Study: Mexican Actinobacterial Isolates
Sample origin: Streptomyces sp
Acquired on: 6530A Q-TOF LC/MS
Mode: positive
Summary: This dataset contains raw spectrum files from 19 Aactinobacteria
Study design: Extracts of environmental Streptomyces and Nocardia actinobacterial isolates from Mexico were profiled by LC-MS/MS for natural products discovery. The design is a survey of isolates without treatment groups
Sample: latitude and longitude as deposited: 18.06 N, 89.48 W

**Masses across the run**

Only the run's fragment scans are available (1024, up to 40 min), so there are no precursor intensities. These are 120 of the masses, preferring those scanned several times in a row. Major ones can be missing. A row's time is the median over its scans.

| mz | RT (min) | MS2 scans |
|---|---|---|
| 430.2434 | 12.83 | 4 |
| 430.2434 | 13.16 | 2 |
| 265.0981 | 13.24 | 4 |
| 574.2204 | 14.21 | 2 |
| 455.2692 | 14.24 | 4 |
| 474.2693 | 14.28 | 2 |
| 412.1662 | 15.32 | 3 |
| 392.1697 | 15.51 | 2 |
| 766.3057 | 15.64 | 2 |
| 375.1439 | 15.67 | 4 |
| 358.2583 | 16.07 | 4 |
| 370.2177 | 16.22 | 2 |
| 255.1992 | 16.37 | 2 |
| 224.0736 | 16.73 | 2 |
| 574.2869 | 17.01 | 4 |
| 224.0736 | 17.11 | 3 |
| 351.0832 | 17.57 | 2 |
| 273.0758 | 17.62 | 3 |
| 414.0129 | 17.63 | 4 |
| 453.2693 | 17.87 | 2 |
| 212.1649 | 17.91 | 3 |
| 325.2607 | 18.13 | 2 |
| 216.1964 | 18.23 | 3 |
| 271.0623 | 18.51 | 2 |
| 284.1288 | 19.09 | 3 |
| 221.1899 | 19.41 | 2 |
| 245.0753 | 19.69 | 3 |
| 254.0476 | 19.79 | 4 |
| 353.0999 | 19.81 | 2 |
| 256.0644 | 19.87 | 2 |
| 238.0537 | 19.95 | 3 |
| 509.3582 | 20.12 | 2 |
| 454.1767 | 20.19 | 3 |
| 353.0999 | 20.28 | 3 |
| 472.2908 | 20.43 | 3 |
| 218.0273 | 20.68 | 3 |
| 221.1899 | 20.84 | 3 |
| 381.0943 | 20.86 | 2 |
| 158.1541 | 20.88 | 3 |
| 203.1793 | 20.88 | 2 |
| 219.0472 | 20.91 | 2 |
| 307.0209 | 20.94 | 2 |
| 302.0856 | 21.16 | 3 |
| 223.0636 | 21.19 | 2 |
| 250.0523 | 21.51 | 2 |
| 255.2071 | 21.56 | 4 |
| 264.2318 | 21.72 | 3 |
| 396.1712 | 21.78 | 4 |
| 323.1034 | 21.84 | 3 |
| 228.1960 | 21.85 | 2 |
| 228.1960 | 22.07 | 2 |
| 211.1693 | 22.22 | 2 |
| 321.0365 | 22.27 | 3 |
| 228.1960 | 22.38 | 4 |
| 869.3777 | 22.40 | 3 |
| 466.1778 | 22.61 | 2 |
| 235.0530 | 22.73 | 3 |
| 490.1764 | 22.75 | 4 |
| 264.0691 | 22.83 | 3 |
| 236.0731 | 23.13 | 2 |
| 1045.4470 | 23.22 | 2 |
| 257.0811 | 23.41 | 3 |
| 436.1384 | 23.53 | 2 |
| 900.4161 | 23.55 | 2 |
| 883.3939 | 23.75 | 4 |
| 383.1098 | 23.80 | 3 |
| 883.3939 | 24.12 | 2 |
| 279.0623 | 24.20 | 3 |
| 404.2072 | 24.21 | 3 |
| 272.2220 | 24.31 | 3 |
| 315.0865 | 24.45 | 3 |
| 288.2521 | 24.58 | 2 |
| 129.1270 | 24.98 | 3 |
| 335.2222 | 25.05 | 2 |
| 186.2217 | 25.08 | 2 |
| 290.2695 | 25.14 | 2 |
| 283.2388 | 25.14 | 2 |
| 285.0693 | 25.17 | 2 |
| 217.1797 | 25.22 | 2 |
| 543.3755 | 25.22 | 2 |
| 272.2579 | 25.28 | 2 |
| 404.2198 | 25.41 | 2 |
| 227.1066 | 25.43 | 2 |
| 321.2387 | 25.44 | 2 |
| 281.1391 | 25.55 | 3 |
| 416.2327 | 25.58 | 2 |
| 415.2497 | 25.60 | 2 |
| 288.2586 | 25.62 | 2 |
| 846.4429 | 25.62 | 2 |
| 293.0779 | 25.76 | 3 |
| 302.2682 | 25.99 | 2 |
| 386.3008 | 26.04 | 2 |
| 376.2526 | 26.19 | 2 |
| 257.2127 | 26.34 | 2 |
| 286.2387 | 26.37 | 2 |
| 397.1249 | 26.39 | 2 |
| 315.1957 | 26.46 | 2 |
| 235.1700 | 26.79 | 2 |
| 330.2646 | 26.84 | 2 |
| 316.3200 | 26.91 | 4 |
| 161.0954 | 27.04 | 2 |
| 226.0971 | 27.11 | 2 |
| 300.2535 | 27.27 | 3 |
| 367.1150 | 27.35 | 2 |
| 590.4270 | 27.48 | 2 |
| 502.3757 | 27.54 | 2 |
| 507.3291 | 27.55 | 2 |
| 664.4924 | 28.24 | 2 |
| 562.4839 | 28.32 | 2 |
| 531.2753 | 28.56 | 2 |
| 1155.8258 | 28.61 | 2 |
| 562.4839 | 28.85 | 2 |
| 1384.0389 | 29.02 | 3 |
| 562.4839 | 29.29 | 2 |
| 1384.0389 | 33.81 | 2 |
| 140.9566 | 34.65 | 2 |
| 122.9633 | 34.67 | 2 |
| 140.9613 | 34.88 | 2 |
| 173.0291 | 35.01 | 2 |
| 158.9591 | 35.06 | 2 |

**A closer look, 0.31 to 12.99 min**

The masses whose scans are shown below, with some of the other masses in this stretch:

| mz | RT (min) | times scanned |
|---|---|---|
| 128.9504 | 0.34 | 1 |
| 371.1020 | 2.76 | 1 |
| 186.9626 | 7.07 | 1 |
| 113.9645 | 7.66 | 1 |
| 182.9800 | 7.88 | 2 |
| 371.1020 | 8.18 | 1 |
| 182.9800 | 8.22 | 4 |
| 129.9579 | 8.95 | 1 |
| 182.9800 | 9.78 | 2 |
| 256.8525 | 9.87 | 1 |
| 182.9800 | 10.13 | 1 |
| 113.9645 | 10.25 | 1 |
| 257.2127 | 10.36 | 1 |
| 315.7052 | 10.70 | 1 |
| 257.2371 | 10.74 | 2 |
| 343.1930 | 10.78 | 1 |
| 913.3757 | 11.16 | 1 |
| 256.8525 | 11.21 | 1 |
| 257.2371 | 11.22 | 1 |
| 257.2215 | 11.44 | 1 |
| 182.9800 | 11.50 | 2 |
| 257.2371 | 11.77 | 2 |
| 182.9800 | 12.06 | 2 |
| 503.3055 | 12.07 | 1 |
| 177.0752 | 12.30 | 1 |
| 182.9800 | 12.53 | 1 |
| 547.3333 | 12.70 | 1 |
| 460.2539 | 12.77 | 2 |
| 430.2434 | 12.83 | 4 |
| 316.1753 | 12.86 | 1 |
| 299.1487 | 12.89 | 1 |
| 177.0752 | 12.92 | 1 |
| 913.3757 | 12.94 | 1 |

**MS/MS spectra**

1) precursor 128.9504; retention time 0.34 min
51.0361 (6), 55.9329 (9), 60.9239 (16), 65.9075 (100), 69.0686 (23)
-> Best ion formula, uncertain: C2H3Cl2O2+. Some main peaks are unassigned, so the spectrum may be mixed.

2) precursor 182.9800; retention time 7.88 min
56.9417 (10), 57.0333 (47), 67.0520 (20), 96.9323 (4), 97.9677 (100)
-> Reads as inorganic or metal-containing ion. This scan alone may not settle the call. Estimated probability 0.74.

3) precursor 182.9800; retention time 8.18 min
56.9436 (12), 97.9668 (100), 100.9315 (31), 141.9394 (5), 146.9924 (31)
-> Reads as inorganic or metal-containing ion. This scan alone may not settle the call. Estimated probability 0.76.

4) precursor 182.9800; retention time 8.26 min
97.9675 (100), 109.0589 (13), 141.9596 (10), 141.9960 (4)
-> Reads as inorganic or metal-containing ion. This scan alone may not settle the call. Estimated probability 0.78.

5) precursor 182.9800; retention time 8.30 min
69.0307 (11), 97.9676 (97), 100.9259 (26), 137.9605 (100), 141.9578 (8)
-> Reads as inorganic or metal-containing ion. This scan alone may not settle the call. Estimated probability 0.76.

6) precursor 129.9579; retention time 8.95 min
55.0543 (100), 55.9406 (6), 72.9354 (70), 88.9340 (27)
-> Reads as inorganic or metal-containing ion. Estimated probability 0.80.

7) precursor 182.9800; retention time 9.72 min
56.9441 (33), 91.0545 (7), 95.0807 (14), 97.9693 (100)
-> Reads as inorganic or metal-containing ion. This scan alone may not settle the call. Estimated probability 0.77.

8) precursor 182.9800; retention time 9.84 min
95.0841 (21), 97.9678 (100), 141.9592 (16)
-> Reads as inorganic or metal-containing ion. Estimated probability 0.80.

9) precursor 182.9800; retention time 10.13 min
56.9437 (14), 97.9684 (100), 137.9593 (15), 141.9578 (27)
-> Reads as inorganic or metal-containing ion. This scan alone may not settle the call. Estimated probability 0.78.

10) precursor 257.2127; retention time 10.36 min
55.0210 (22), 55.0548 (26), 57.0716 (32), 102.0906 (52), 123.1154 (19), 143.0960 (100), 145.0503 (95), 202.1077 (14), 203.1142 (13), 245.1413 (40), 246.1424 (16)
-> Low-mass fragments fit 57.0716 C4H9+, 55.0548 C4H7+.

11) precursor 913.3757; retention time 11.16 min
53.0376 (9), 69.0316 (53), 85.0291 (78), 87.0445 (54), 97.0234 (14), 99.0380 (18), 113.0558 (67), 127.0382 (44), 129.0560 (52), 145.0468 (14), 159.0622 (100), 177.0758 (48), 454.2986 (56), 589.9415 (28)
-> Low-mass fragments fit 87.0445 C4H7O2+, 85.0291 C4H5O2+.

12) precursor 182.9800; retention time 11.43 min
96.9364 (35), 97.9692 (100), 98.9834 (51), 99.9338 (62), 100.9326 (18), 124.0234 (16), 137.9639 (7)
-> Reads as inorganic or metal-containing ion. This scan alone may not settle the call. Estimated probability 0.77.

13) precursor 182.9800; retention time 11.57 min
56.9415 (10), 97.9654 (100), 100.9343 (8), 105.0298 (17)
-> Reads as inorganic or metal-containing ion. This scan alone may not settle the call. Estimated probability 0.77.

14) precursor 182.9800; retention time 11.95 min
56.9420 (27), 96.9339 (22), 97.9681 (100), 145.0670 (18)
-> Reads as inorganic or metal-containing ion. This scan alone may not settle the call. Estimated probability 0.78.

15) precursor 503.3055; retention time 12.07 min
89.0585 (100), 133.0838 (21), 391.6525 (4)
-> [M+H]+ of C22H46O12, probably undecaethylene glycol, OCCOCCOCCOCCOCCOCCOCCOCCOCCOCCOCCO. Estimated probability 0.89. Likely class: Organooxygen compounds.
Structure candidates for C22H46O12 [M+H]+, most likely first:
undecaethylene glycol, OCCOCCOCCOCCOCCOCCOCCOCCOCCOCCOCCO (0.89)
none of these (0.11)
Peak formulas, by exact mass:
133.0838: C6H13O3+
89.0585: C4H9O2+

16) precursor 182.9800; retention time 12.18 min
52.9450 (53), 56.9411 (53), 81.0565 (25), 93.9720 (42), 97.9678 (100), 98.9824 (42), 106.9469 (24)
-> Reads as inorganic or metal-containing ion. This scan alone may not settle the call. Estimated probability 0.78.

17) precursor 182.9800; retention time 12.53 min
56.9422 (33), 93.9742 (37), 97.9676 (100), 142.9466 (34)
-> Reads as inorganic or metal-containing ion. This scan alone may not settle the call. Estimated probability 0.76.

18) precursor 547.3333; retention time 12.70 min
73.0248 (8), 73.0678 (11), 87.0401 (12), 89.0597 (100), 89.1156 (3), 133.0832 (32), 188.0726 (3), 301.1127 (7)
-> [M+H]+ of C24H50O13, probably dodecaethylene glycol, OCCOCCOCCOCCOCCOCCOCCOCCOCCOCCOCCOCCO. This scan alone may not settle the call. Estimated probability 0.83.
Structure candidates for C24H50O13 [M+H]+, most likely first:
dodecaethylene glycol, OCCOCCOCCOCCOCCOCCOCCOCCOCCOCCOCCOCCO (0.83)
OCCOCCOCCOCCOCCOCCCCOCCOCCOCCOCCOCCOO (0.04)
none of these (0.13)
Peak formulas, by exact mass:
301.1127: C10H21O10+
89.0597: C4H9O2+

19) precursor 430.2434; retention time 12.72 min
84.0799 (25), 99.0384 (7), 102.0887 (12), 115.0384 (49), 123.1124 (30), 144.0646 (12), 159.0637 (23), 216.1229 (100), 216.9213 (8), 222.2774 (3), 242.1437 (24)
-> [M+H]+ of C21H35NO8, probably COC(=O)CCC(=O)OCCN1C(C)(C)CC(OC(=O)CCC(=O)OC)CC1(C)C. Estimated probability 0.76.
Structure candidates for C21H35NO8 [M+H]+, most likely first:
COC(=O)CCC(=O)OCCN1C(C)(C)CC(OC(=O)CCC(=O)OC)CC1(C)C (0.76)
none of these (0.24)
Peak formulas, by exact mass:
216.1229: C10H18NO4+
159.0637: C7H11O4+
144.0646: C6H10NO3+
115.0384: C5H7O3+
84.0799: C5H10N+ tetrahydropyridinium (piperidine type)

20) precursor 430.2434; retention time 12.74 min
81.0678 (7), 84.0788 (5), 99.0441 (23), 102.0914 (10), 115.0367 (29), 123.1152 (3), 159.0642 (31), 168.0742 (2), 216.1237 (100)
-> [M+H]+ of C21H35NO8, probably COC(=O)CCC(=O)OCCN1C(C)(C)CC(OC(=O)CCC(=O)OC)CC1(C)C. Estimated probability 0.77. Likely class: Carboxylic acids and derivatives.
Structure candidates for C21H35NO8 [M+H]+, most likely first:
COC(=O)CCC(=O)OCCN1C(C)(C)CC(OC(=O)CCC(=O)OC)CC1(C)C (0.77)
none of these (0.23)
Peak formulas, by exact mass:
216.1237: C10H18NO4+
159.0642: C7H11O4+
102.0914: C5H12NO+
99.0441: C5H7O2+
84.0788: C5H10N+ tetrahydropyridinium (piperidine type)
81.0678: C6H9+

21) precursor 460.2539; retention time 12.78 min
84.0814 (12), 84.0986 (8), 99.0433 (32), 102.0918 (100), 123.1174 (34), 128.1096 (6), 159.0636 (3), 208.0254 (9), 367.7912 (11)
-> Tentative formulas, best first: C22H38NO9+, score 0.27. Low-mass fragments fit 123.1174 C9H15+, 84.0814 C5H10N+.

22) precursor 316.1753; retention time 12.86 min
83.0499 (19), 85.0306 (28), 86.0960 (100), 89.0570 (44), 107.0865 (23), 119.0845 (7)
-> Best ion formula, uncertain: C15H26NO6+. Another ion of the same compound would help confirm this. Estimated probability 0.81.
Peak formulas, by exact mass:
119.0845: C9H11+
107.0865: C8H11+
83.0499: C5H7O+

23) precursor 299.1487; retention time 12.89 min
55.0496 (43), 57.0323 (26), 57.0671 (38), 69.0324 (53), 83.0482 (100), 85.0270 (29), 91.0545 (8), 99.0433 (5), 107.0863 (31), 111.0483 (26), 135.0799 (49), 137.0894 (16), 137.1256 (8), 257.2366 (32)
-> Ion C15H23O6+, likely [M+H]+ of C15H22O6; structure open. This scan alone may not settle the call. Estimated probability 0.80.
Peak formulas, by exact mass:
135.0799: C9H11O+
107.0863: C8H11+
99.0433: C5H7O2+
91.0545: C7H7+
85.0270: C4H5O2+
83.0482: C5H7O+
69.0324: C4H5O+
57.0323: C3H5O+

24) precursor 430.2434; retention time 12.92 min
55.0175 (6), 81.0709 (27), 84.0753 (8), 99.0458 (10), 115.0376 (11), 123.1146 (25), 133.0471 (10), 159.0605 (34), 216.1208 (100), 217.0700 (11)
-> [M+H]+ of C21H35NO8, probably COC(=O)CCC(=O)OCCN1C(C)(C)CC(OC(=O)CCC(=O)OC)CC1(C)C. Estimated probability 0.75.
Structure candidates for C21H35NO8 [M+H]+, most likely first:
COC(=O)CCC(=O)OCCN1C(C)(C)CC(OC(=O)CCC(=O)OC)CC1(C)C (0.75)
none of these (0.25)
Peak formulas, by exact mass:
217.0700: C9H13O6+
216.1208: C10H18NO4+
115.0376: C5H7O3+
99.0458: C5H7O2+
81.0709: C6H9+
55.0175: C3H3O+

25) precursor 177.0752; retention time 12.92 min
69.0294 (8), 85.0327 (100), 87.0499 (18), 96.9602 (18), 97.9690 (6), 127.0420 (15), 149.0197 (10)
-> Ion C7H13O5+, likely [M+H]+ of C7H12O5; structure open. Some main peaks are unassigned, so the spectrum may be mixed.

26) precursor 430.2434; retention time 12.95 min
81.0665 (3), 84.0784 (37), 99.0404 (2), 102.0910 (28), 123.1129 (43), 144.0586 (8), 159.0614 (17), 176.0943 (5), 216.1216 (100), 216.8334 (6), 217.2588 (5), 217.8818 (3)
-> [M+H]+ of C21H35NO8; best candidate, uncertain: COC(=O)CCC(=O)OCCN1C(C)(C)CC(OC(=O)CCC(=O)OC)CC1(C)C. This scan alone may not settle the call. Estimated probability 0.58.
Structure candidates for C21H35NO8 [M+H]+, most likely first:
COC(=O)CCC(=O)OCCN1C(C)(C)CC(OC(=O)CCC(=O)OC)CC1(C)C (0.58)
none of these (0.42)
Peak formulas, by exact mass:
216.1216: C10H18NO4+
102.0910: C5H12NO+

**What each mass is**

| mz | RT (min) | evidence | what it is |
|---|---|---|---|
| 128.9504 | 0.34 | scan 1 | tentatively C2H3Cl2O2+ (the spectrum may be mixed) |
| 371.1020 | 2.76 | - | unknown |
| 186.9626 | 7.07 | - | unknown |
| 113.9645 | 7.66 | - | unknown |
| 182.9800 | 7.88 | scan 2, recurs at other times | probably an inorganic or metal-containing ion (perhaps background, or a peak's tail) |
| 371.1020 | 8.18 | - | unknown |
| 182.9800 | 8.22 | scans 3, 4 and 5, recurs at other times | probably an inorganic or metal-containing ion (perhaps background, or a peak's tail) |
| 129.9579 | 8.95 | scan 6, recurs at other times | probably an inorganic or metal-containing ion (perhaps background, or a peak's tail) |
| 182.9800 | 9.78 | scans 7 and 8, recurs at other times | probably an inorganic or metal-containing ion (perhaps background, or a peak's tail) |
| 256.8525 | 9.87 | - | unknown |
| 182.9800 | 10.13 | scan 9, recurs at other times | probably an inorganic or metal-containing ion (perhaps background, or a peak's tail) |
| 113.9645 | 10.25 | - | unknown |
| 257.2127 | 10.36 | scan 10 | unknown |
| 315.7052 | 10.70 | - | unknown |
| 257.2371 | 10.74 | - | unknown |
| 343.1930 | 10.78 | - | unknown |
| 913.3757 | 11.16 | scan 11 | unknown |
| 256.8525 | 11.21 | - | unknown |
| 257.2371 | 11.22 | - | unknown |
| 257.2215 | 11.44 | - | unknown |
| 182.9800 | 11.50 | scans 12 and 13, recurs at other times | probably an inorganic or metal-containing ion (perhaps background, or a peak's tail) |
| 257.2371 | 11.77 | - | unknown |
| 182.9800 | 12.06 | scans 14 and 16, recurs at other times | probably an inorganic or metal-containing ion (perhaps background, or a peak's tail) |
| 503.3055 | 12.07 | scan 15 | likely undecaethylene glycol, C22H46O12 [M+H]+, usually a lab contaminant |
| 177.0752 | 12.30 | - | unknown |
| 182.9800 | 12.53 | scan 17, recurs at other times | probably an inorganic or metal-containing ion (perhaps background, or a peak's tail) |
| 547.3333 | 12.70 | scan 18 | likely dodecaethylene glycol, C24H50O13 [M+H]+, usually a lab contaminant |
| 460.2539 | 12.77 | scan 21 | unknown |
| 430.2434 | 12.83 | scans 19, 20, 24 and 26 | likely COC(=O)CCC(=O)OCCN1C(C)(C)CC(OC(=O)CCC(=O)OC)CC1(C)C, C21H35NO8 [M+H]+, usually a lab contaminant |
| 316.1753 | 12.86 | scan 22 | tentatively C15H26NO6+ |
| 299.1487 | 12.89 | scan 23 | probably C15H22O6 [M+H]+ |
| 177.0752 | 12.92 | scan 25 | probably C7H12O5 [M+H]+ (the spectrum may be mixed) |
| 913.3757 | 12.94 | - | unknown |